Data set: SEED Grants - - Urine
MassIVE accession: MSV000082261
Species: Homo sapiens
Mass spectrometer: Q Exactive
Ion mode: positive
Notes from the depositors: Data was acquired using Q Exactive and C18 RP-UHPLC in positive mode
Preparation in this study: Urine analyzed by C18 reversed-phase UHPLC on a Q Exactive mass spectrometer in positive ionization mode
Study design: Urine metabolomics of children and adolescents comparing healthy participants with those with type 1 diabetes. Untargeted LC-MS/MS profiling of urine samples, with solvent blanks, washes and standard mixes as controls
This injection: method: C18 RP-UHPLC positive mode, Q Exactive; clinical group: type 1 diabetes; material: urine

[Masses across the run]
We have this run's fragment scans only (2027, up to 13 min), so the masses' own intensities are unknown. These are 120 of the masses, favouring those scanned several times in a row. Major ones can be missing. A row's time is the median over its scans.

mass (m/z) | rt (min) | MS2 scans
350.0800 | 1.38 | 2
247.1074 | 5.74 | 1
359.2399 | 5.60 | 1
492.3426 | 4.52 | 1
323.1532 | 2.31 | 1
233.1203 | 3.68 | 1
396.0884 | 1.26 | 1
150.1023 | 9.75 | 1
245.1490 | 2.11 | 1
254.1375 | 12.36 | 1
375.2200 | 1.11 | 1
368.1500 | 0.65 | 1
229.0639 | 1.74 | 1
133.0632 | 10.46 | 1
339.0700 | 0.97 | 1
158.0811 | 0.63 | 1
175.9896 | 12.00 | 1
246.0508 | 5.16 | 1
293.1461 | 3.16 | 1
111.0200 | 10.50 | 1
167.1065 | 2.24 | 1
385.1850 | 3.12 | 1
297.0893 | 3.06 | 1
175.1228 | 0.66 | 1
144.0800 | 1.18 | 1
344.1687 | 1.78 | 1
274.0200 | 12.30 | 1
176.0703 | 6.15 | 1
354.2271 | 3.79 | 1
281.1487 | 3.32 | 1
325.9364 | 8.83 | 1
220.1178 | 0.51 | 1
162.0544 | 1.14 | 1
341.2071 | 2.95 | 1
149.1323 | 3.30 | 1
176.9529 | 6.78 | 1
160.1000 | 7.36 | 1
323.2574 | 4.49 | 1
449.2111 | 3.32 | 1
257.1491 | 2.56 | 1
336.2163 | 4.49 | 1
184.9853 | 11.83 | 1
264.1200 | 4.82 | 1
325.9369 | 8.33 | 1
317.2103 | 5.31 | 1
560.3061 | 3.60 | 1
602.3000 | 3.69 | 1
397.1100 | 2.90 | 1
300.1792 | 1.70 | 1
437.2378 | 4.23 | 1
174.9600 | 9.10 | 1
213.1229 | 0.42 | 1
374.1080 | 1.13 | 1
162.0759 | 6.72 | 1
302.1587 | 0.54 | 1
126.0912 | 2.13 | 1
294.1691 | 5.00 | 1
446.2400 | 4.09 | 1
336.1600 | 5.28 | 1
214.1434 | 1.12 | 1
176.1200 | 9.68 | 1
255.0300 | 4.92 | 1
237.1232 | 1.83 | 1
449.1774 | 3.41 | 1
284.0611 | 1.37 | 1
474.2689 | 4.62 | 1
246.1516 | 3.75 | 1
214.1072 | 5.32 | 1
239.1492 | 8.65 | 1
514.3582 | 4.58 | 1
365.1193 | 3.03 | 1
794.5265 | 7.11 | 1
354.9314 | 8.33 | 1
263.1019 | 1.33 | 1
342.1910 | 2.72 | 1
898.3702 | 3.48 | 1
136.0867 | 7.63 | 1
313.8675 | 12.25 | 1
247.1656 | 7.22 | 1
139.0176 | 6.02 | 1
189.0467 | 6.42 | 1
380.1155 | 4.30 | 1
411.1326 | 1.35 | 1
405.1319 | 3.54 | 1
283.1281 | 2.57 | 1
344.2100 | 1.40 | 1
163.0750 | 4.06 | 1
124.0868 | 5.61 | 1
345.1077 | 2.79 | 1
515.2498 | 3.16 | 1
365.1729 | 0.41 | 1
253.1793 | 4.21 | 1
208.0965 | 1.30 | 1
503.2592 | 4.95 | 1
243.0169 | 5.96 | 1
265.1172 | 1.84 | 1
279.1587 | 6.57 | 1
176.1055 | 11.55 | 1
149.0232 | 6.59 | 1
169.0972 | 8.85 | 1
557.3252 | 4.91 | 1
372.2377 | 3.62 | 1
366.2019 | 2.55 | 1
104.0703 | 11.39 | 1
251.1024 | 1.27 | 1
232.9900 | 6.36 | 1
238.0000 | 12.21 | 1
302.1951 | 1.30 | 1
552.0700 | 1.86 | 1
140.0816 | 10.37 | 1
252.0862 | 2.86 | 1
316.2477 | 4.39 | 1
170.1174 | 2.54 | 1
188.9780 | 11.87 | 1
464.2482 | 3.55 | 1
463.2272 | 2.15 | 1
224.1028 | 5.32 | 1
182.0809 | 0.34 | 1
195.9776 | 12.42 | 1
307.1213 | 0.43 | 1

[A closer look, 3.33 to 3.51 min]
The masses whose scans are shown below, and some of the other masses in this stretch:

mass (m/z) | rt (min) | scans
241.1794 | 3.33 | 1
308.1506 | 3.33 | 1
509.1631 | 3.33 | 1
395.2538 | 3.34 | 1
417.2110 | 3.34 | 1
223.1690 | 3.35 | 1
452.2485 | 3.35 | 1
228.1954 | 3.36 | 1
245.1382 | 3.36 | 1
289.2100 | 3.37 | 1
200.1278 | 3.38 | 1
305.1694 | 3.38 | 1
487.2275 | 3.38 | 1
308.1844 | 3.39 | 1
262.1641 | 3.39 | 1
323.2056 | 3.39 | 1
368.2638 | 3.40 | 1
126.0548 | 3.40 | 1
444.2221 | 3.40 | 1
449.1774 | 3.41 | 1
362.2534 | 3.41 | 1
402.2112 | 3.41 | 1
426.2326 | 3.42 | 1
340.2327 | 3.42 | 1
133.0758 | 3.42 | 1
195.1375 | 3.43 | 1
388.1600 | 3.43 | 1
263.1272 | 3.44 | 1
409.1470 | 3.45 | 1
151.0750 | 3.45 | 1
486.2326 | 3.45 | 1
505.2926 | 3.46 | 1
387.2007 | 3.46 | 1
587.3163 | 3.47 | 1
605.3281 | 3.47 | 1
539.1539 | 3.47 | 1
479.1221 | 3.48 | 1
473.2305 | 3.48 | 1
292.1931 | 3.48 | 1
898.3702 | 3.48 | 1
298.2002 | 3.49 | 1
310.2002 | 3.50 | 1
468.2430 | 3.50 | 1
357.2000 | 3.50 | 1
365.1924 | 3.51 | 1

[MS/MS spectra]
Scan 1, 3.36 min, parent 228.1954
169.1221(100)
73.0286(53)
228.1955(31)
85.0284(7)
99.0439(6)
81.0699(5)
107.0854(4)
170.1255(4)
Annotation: Ion C13H26NO2+, likely [M]+ of C13H26NO2; structure open.
Fragment ions: 73.0286 = C3H5O2+; 81.0699 = C6H9+; 85.0284 = C4H5O2+; 99.0439 = C5H7O2+; 107.0854 = C8H11+; 169.1221 = C10H17O2+ (loss of C3H9N); 228.1955 = C13H26NO2+ precursor

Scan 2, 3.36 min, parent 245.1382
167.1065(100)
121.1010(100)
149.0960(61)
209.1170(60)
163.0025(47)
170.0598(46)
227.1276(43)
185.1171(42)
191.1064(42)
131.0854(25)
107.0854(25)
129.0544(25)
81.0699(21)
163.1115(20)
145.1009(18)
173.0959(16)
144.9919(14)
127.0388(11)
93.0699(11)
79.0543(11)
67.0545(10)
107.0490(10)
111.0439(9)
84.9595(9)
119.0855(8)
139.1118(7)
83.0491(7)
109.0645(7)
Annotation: Ion C12H21O5+, likely [M+H]+ of C12H20O5; structure open.
Candidates for C12H20O5 [M+H]+, with the chance of each: 6-[5-(carboxymethyl)oxolan-2-yl]hexanoic acid, O=C(O)CCCCCC1CCC(CC(=O)O)O1 11%; something else 89%
Fragment ions: 67.0545 = C5H7+; 79.0543 = C6H7+; 81.0699 = C6H9+; 83.0491 = C5H7O+; 93.0699 = C7H9+; 107.0490 = C7H7O+; 107.0854 = C8H11+; 109.0645 = C7H9O+; 111.0439 = C6H7O2+; 119.0855 = C9H11+; 121.1010 = C9H13+; 127.0388 = C6H7O3+; 129.0544 = C6H9O3+; 131.0854 = C10H11+; 139.1118 = C9H15O+; 145.1009 = C11H13+; 149.0960 = C10H13O+; 163.1115 = C11H15O+; 167.1065 = C10H15O2+ (loss of C2H6O3); 173.0959 = C12H13O+; 185.1171 = C10H17O3+ (loss of C2H4O2); 191.1064 = C12H15O2+ (loss of 3 H2O); 209.1170 = C12H17O3+ (loss of 2 H2O); 227.1276 = C12H19O4+ (loss of H2O)

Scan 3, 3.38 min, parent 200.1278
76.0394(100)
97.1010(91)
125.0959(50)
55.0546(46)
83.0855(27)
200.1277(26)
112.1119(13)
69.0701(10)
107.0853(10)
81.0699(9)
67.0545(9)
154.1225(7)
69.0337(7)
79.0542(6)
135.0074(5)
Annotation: The ion is C10H18NO3+.
Fragment ions: 55.0546 = C4H7+; 67.0545 = C5H7+; 69.0337 = C4H5O+; 69.0701 = C5H9+; 76.0394 = C2H6NO2+; 79.0542 = C6H7+; 81.0699 = C6H9+; 83.0855 = C6H11+; 97.1010 = C7H13+; 107.0853 = C8H11+ (loss of C2H7NO3); 112.1119 = C7H14N+ (loss of C3H4O3); 125.0959 = C8H13O+ (loss of C2H5NO2); 154.1225 = C9H16NO+ (loss of CH2O2); 200.1277 = C10H18NO3+ precursor

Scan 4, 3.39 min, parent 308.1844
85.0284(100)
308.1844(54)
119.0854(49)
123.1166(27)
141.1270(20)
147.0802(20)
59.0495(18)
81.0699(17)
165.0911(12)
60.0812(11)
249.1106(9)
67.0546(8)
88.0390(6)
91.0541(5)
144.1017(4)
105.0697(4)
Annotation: Ion C17H26NO4+, likely [M+H]+ of C17H25NO4; structure open.
Fragment ions: 59.0495 = C3H7O+; 60.0812 = C3H10N+; 67.0546 = C5H7+; 81.0699 = C6H9+; 85.0284 = C4H5O2+; 88.0390 = C3H6NO2+; 91.0541 = C7H7+; 105.0697 = C8H9+; 119.0854 = C9H11+; 123.1166 = C9H15+; 141.1270 = C9H17O+; 144.1017 = C7H14NO2+; 147.0802 = C10H11O+; 165.0911 = C10H13O2+; 249.1106 = C14H17O4+ (loss of C3H9N); 308.1844 = C17H26NO4+ precursor

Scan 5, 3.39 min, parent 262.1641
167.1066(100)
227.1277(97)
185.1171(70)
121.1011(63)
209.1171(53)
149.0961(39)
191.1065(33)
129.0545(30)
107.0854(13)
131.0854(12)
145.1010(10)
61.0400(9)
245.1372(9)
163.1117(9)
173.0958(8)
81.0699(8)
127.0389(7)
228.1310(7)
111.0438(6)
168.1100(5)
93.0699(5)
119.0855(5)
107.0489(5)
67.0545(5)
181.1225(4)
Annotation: Comes out with scan 2, and the two masses fit one molecule, C12H20O5, as [M+H]+ there and [M+NH4]+ here. So this ion is probably C12H24NO5+.
Fragment ions: 81.0699 = C6H9+; 93.0699 = C7H9+; 107.0489 = C7H7O+; 107.0854 = C8H11+; 111.0438 = C6H7O2+; 119.0855 = C9H11+; 121.1011 = C9H13+; 131.0854 = C10H11+; 145.1010 = C11H13+; 149.0961 = C10H13O+; 163.1117 = C11H15O+; 167.1066 = C10H15O2+; 181.1225 = C11H17O2+; 185.1171 = C10H17O3+ (loss of C2H7NO2); 191.1065 = C12H15O2+; 209.1171 = C12H17O3+ (loss of 2 H2O + NH3); 227.1277 = C12H19O4+ (loss of H2O + NH3)

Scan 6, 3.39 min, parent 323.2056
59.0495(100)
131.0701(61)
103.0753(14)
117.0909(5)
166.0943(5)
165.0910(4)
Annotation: Ion C15H31O7+, likely [M+H]+ of C15H30O7; structure open.
Candidates for C15H30O7 [M+H]+, with the chance of each: CC(O)COC(C)COC(C)COC(C)COC(C)C(=O)O (in silico) 16%; CC(O)COC(C)COC(C)COC(C)COCCC(=O)O 3%; something else 81%
Fragment ions: 59.0495 = C3H7O+; 103.0753 = C5H11O2+; 117.0909 = C6H13O2+; 131.0701 = C6H11O3+; 165.0910 = C10H13O2+

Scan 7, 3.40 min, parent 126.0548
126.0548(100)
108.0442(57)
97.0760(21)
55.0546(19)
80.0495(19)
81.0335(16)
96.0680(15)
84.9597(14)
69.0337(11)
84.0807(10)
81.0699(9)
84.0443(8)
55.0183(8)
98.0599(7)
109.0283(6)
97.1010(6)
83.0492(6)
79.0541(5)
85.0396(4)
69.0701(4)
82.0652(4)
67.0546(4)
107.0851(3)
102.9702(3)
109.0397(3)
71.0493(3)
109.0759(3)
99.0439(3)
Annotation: Ion C6H8NO2+, likely [M+H]+ of C6H7NO2; structure open.
Fragment ions: 55.0183 = C3H3O+ (loss of C3H5NO); 55.0546 = C4H7+ (loss of C2HNO2); 67.0546 = C5H7+ (loss of CHNO2); 69.0337 = C4H5O+ (loss of C2H3NO); 71.0493 = C4H7O+ (loss of C2HNO); 80.0495 = C5H6N+ (loss of CH2O2); 81.0335 = C5H5O+ (loss of CH3NO); 82.0652 = C5H8N+ (loss of CO2); 83.0492 = C5H7O+ (loss of HNCO); 84.0443 = C4H6NO+ (loss of C2H2O); 98.0599 = C5H8NO+ (loss of CO); 99.0439 = C5H7O2+ (loss of HCN); 108.0442 = C6H6NO+ (loss of H2O); 109.0283 = C6H5O2+ (loss of NH3); 126.0548 = C6H8NO2+ precursor

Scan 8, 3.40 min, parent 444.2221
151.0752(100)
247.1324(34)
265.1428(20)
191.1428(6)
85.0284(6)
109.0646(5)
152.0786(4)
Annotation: Ion C21H34NO9+, likely [M+NH4]+ of C21H30O9; structure open.
Candidates for C21H30O9 [M+NH4]+, with the chance of each: gamma-CEHC Glc, Cc1c(OC2OC(CO)C(O)C(O)C2O)cc2c(c1C)OC(C)(CCC(=O)O)CC2 37%; something else 63%
Fragment ions: 85.0284 = C4H5O2+; 109.0646 = C7H9O+; 151.0752 = C9H11O2+; 191.1428 = C13H19O+; 247.1324 = C15H19O3+; 265.1428 = C15H21O4+

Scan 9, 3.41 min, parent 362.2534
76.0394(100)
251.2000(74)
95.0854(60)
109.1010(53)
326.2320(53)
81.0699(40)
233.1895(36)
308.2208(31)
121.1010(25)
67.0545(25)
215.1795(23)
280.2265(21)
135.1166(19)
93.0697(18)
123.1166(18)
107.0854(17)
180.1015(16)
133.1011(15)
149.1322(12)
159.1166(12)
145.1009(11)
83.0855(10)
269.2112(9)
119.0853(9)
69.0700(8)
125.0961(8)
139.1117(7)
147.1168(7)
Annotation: Ion C18H36NO6+, likely [M+H]+ of C18H35NO6; structure open.
Candidates for C18H35NO6 [M+H]+, with the chance of each: O=C(O)CNC(=O)CCCCCCCC(O)C(O)CCCCCCO (in silico) 16%; something else 84%
Fragment ions: 67.0545 = C5H7+; 69.0700 = C5H9+; 76.0394 = C2H6NO2+; 81.0699 = C6H9+; 83.0855 = C6H11+; 93.0697 = C7H9+; 95.0854 = C7H11+; 107.0854 = C8H11+; 109.1010 = C8H13+; 119.0853 = C9H11+; 121.1010 = C9H13+; 123.1166 = C9H15+; 125.0961 = C8H13O+; 133.1011 = C10H13+; 135.1166 = C10H15+; 139.1117 = C9H15O+; 145.1009 = C11H13+; 147.1168 = C11H15+; 149.1322 = C11H17+; 159.1166 = C12H15+; 180.1015 = C10H14NO2+; 215.1795 = C16H23+; 233.1895 = C16H25O+; 251.2000 = C16H27O2+; 269.2112 = C16H29O3+ (loss of C2H7NO3); 280.2265 = C17H30NO2+; 308.2208 = C18H30NO3+ (loss of 3 H2O); 326.2320 = C18H32NO4+ (loss of 2 H2O)

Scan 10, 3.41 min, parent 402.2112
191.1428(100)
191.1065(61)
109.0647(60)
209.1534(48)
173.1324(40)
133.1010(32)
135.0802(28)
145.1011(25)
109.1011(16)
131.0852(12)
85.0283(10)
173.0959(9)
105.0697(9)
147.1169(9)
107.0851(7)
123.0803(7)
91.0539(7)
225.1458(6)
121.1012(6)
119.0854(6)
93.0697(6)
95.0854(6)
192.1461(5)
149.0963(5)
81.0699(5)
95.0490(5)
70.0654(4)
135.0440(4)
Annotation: Ion C19H32NO8+, likely [M+NH4]+ of C19H28O8; structure open.
Fragment ions: 81.0699 = C6H9+; 85.0283 = C4H5O2+; 91.0539 = C7H7+; 93.0697 = C7H9+; 95.0490 = C6H7O+; 95.0854 = C7H11+; 105.0697 = C8H9+; 107.0851 = C8H11+; 109.0647 = C7H9O+; 109.1011 = C8H13+; 119.0854 = C9H11+; 121.1012 = C9H13+; 123.0803 = C8H11O+; 131.0852 = C10H11+; 133.1010 = C10H13+; 135.0440 = C8H7O2+; 135.0802 = C9H11O+; 145.1011 = C11H13+; 147.1169 = C11H15+; 149.0963 = C10H13O+; 173.0959 = C12H13O+; 173.1324 = C13H17+; 191.1065 = C12H15O2+; 191.1428 = C13H19O+; 209.1534 = C13H21O2+

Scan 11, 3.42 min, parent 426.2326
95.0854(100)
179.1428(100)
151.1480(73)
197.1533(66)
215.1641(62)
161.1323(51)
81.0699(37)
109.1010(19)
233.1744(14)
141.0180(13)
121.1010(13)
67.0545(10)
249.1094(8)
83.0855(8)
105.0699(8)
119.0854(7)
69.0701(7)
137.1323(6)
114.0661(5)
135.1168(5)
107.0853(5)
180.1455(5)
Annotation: Ion C18H36NO10+, likely [M+NH4]+ of C18H32O10; structure open.
Fragment ions: 67.0545 = C5H7+; 69.0701 = C5H9+; 81.0699 = C6H9+; 83.0855 = C6H11+; 95.0854 = C7H11+; 105.0699 = C8H9+; 107.0853 = C8H11+; 109.1010 = C8H13+; 119.0854 = C9H11+; 121.1010 = C9H13+; 135.1168 = C10H15+; 137.1323 = C10H17+; 141.0180 = C6H5O4+; 151.1480 = C11H19+; 161.1323 = C12H17+; 179.1428 = C12H19O+; 197.1533 = C12H21O2+; 215.1641 = C12H23O3+; 233.1744 = C12H25O4+

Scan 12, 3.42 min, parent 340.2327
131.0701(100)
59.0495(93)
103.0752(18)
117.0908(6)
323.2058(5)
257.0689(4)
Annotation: Elutes with scan 6, and the two masses fit one molecule, C15H30O7, as [M+H]+ there and [M+NH4]+ here. The ion is then C15H34NO7+.
Candidates for C15H30O7 [M+NH4]+, with the chance of each: CC(O)COC(C)COC(C)COC(C)COC(C)C(=O)O (in silico) 17%; something else 83%
Fragment ions: 59.0495 = C3H7O+; 103.0752 = C5H11O2+; 117.0908 = C6H13O2+; 131.0701 = C6H11O3+; 323.2058 = C15H31O7+ (loss of NH3)

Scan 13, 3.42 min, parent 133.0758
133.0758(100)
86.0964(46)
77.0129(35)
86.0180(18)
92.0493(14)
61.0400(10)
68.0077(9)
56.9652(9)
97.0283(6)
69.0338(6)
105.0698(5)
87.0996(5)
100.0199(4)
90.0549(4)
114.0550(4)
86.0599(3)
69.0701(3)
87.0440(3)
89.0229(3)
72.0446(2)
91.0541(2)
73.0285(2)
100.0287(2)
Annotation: Ion formula probably C8H9N2+.

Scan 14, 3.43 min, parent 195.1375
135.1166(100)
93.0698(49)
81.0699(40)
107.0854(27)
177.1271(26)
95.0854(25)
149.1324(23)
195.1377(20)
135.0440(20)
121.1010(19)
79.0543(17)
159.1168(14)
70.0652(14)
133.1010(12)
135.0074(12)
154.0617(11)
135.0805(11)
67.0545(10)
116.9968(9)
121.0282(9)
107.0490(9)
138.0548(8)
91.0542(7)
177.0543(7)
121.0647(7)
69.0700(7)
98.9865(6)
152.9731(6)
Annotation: Precursor ion composition C12H19O2+; no structure assigned.
Fragment ions: 67.0545 = C5H7+; 69.0700 = C5H9+; 79.0543 = C6H7+; 81.0699 = C6H9+; 91.0542 = C7H7+; 93.0698 = C7H9+; 95.0854 = C7H11+; 107.0490 = C7H7O+ (loss of C5H12O); 107.0854 = C8H11+ (loss of C4H8O2); 121.0647 = C8H9O+ (loss of C4H10O); 121.1010 = C9H13+ (loss of C3H6O2); 133.1010 = C10H13+ (loss of C2H6O2); 135.0805 = C9H11O+ (loss of C3H8O); 135.1166 = C10H15+ (loss of C2H4O2); 149.1324 = C11H17+ (loss of CH2O2); 159.1168 = C12H15+ (loss of 2 H2O); 177.1271 = C12H17O+ (loss of H2O); 195.1377 = C12H19O2+ precursor

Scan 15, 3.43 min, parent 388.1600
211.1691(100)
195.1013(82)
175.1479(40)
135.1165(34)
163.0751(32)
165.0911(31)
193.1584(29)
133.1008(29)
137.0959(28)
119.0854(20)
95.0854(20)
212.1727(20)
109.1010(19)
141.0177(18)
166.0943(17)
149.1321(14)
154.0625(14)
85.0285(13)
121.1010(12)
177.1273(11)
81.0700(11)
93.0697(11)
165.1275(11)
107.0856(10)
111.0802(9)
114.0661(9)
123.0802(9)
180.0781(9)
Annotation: Ion C17H26NO9+, likely [M+NH4]+ of C17H22O9; structure open.
Fragment ions: 81.0700 = C6H9+; 85.0285 = C4H5O2+; 93.0697 = C7H9+; 95.0854 = C7H11+; 107.0856 = C8H11+; 109.1010 = C8H13+; 111.0802 = C7H11O+; 119.0854 = C9H11+; 121.1010 = C9H13+; 123.0802 = C8H11O+; 133.1008 = C10H13+; 135.1165 = C10H15+; 137.0959 = C9H13O+; 141.0177 = C6H5O4+; 149.1321 = C11H17+; 154.0625 = C8H10O3+•; 163.0751 = C10H11O2+; 165.0911 = C10H13O2+; 165.1275 = C11H17O+; 175.1479 = C13H19+; 177.1273 = C12H17O+; 193.1584 = C13H21O+; 195.1013 = C11H15O3+; 211.1691 = C13H23O2+

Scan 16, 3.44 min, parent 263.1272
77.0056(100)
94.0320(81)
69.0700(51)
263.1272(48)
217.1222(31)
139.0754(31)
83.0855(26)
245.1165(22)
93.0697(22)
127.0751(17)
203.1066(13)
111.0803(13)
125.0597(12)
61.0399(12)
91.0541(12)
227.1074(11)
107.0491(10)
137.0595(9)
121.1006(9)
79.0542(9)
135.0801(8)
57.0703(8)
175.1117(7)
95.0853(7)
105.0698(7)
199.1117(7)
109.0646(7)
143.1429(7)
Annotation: The ion is C15H19O4+.
Fragment ions: 57.0703 = C4H9+; 69.0700 = C5H9+; 79.0542 = C6H7+; 83.0855 = C6H11+; 91.0541 = C7H7+; 93.0697 = C7H9+; 95.0853 = C7H11+; 105.0698 = C8H9+; 107.0491 = C7H7O+; 109.0646 = C7H9O+; 111.0803 = C7H11O+; 121.1006 = C9H13+; 125.0597 = C7H9O2+; 127.0751 = C7H11O2+; 135.0801 = C9H11O+; 137.0595 = C8H9O2+; 139.0754 = C8H11O2+; 175.1117 = C12H15O+ (loss of C3H4O3); 199.1117 = C14H15O+ (loss of CH2O2 + H2O); 203.1066 = C13H15O2+ (loss of C2H4O2); 217.1222 = C14H17O2+ (loss of CH2O2); 227.1074 = C15H15O2+ (loss of 2 H2O); 245.1165 = C15H17O3+ (loss of H2O); 263.1272 = C15H19O4+ precursor

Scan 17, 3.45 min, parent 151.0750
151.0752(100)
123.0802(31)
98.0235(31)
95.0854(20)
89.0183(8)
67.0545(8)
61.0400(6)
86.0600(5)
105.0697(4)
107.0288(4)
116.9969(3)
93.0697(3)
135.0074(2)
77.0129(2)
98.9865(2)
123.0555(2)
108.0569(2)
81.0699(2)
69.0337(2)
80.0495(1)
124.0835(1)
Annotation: The ion is C9H11O2+.
Fragment ions: 67.0545 = C5H7+ (loss of C4H4O2); 69.0337 = C4H5O+ (loss of C5H6O); 81.0699 = C6H9+ (loss of C3H2O2); 93.0697 = C7H9+ (loss of C2H2O2); 95.0854 = C7H11+ (loss of C2O2); 105.0697 = C8H9+ (loss of CH2O2); 123.0802 = C8H11O+ (loss of CO); 151.0752 = C9H11O2+ precursor

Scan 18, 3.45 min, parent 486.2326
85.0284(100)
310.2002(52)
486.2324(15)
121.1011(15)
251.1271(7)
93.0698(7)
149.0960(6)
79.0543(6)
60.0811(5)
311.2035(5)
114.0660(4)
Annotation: Ion C23H36NO10+, likely [M+H]+ of C23H35NO10; structure open.
Fragment ions: 60.0811 = C3H10N+; 79.0543 = C6H7+; 85.0284 = C4H5O2+; 93.0698 = C7H9+; 121.1011 = C9H13+; 149.0960 = C10H13O+; 251.1271 = C14H19O4+; 310.2002 = C17H28NO4+; 486.2324 = C23H36NO10+ precursor

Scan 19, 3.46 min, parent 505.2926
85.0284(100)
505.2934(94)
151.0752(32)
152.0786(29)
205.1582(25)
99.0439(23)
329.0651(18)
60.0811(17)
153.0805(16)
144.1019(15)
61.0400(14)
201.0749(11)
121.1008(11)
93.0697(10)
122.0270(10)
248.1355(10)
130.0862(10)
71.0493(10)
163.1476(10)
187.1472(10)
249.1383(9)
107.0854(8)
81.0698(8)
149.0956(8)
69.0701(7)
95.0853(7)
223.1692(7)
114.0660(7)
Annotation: Small ions: 163.1476 C12H19+, 144.1019 C7H14NO2+, 130.0862 C6H12NO2+, 121.1008 C9H13+, 114.0660 C4H8N3O+, 107.0854 C8H11+, 95.0853 C7H11+, 93.0697 C7H9+, 85.0284 C4H5O2+, 81.0698 C6H9+, 71.0493 C4H7O+, 69.0701 C5H9+, 60.0811 C3H10N+. Formula candidates: C24H45N2O7S+ 0.08.

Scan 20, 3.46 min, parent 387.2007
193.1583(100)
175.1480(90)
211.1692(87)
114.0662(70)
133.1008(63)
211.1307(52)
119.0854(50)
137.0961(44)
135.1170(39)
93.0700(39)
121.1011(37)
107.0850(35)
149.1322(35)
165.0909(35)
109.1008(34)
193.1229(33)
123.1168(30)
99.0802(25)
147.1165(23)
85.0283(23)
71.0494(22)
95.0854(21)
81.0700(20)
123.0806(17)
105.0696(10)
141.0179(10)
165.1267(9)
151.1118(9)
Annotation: Level 3: related to the [M+H]+ ion of 2-Cyclohexen-1-one, 3-[3-(beta-D-glucopyranosyloxy)butyl]-2,4,4-trimethyl-, CC(CC=C1C(C)C(=O)CCC1(C)C)OC1OC(CO)C(O)C(O)C1O, with +O -H2 (+13.9793 Da). (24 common, 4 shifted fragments) Ion C19H31O8+, neutral C19H30O8. The formula is firmer than the structure.
Fragment ions: 81.0700 = C6H9+; 85.0283 = C4H5O2+; 93.0700 = C7H9+; 95.0854 = C7H11+; 105.0696 = C8H9+; 107.0850 = C8H11+; 109.1008 = C8H13+; 119.0854 = C9H11+; 121.1011 = C9H13+; 123.0806 = C8H11O+; 123.1168 = C9H15+; 133.1008 = C10H13+; 135.1170 = C10H15+; 137.0961 = C9H13O+; 141.0179 = C6H5O4+; 147.1165 = C11H15+; 149.1322 = C11H17+; 151.1118 = C10H15O+; 165.0909 = C10H13O2+; 165.1267 = C11H17O+; 175.1480 = C13H19+; 193.1583 = C13H21O+; 211.1692 = C13H23O2+

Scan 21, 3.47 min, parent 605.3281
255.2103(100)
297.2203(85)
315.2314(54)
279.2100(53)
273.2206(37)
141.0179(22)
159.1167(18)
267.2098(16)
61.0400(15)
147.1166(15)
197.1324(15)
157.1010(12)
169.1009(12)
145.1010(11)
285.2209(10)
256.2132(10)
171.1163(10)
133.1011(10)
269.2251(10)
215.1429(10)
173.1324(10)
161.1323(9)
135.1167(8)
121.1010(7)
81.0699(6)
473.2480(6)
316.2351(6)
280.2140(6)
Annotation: Small ions: 173.1324 C13H17+, 171.1163 C13H15+, 169.1009 C13H13+, 161.1323 C12H17+, 159.1167 C12H15+, 157.1010 C12H13+, 147.1166 C11H15+, 145.1010 C11H13+, 135.1167 C10H15+, 133.1011 C10H13+, 121.1010 C9H13+, 81.0699 C6H9+. Formula candidates: C28H49N2O12+ 0.20.

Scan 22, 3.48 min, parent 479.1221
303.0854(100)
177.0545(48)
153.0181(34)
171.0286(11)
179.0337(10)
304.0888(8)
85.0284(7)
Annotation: Small ions: 85.0284 C4H5O2+. Formula candidates: C28H19N2O6+ 0.08.

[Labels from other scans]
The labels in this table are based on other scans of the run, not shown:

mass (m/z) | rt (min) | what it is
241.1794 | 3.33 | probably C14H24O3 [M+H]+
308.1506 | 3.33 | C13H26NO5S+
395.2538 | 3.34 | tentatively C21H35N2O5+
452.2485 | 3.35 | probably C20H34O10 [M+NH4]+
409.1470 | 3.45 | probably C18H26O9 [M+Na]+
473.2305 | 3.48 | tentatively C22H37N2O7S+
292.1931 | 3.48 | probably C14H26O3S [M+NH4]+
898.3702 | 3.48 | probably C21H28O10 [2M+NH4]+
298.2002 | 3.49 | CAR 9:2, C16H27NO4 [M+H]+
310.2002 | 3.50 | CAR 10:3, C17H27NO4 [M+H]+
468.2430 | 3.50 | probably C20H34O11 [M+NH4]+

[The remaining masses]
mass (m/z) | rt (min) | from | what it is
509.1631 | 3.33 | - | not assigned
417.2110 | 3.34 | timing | probably [M+H-H2O]+ of the molecule that gives 452.2485 (C20H34O10)
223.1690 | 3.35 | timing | probably [M+H-H2O]+ of the molecule that gives 241.1794 (C14H24O3)
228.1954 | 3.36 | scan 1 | probably C13H26NO2 [M]+
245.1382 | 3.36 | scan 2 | probably C12H20O5 [M+H]+
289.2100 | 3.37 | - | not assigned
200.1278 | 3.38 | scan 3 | C10H18NO3+
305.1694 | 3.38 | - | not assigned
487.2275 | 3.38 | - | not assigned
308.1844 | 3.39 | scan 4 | probably C17H25NO4 [M+H]+
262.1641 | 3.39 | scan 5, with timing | probably [M+NH4]+ of the molecule that gives 245.1382 (C12H20O5)
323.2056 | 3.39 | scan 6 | probably C15H30O7 [M+H]+
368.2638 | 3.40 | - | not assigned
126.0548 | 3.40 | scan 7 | probably C6H7NO2 [M+H]+
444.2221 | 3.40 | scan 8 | probably C21H30O9 [M+NH4]+
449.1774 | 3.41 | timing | probably [M+Na]+ of the molecule that gives 444.2221 (C21H30O9)
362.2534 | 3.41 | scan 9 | probably C18H35NO6 [M+H]+
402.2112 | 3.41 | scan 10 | probably C19H28O8 [M+NH4]+
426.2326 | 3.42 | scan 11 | probably C18H32O10 [M+NH4]+
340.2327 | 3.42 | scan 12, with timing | probably [M+NH4]+ of the molecule that gives 323.2056 (C15H30O7)
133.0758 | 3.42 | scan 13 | tentatively C8H9N2+
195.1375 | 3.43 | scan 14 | C12H19O2+
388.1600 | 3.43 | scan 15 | probably C17H22O9 [M+NH4]+
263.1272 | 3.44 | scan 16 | C15H19O4+
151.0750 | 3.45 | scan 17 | C9H11O2+
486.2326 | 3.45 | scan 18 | probably C23H35NO10 [M+H]+
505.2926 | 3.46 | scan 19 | not assigned
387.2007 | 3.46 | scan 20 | probably C19H30O8 [M+H]+
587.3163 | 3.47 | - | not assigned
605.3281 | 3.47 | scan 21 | not assigned
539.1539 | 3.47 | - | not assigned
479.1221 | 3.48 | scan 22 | not assigned
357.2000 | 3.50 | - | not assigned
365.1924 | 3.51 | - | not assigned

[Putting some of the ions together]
- At 3.33 min, 2 masses probably come from one molecule, C14H24O3: 241.1794 [M+H]+ and 223.1690 [M+H-H2O]+.
- At 3.35 min, 2 masses probably come from one molecule, C20H34O10: 452.2485 [M+NH4]+ and 417.2110 [M+H-H2O]+.
- At 3.36 min, 2 masses probably come from one molecule, C12H20O5: 245.1382 [M+H]+ and 262.1641 [M+NH4]+.
- At 3.39 min, 2 masses probably come from one molecule, C15H30O7: 323.2056 [M+H]+ and 340.2327 [M+NH4]+.
- At 3.40 min, 2 masses probably come from one molecule, C21H30O9: 444.2221 [M+NH4]+ and 449.1774 [M+Na]+.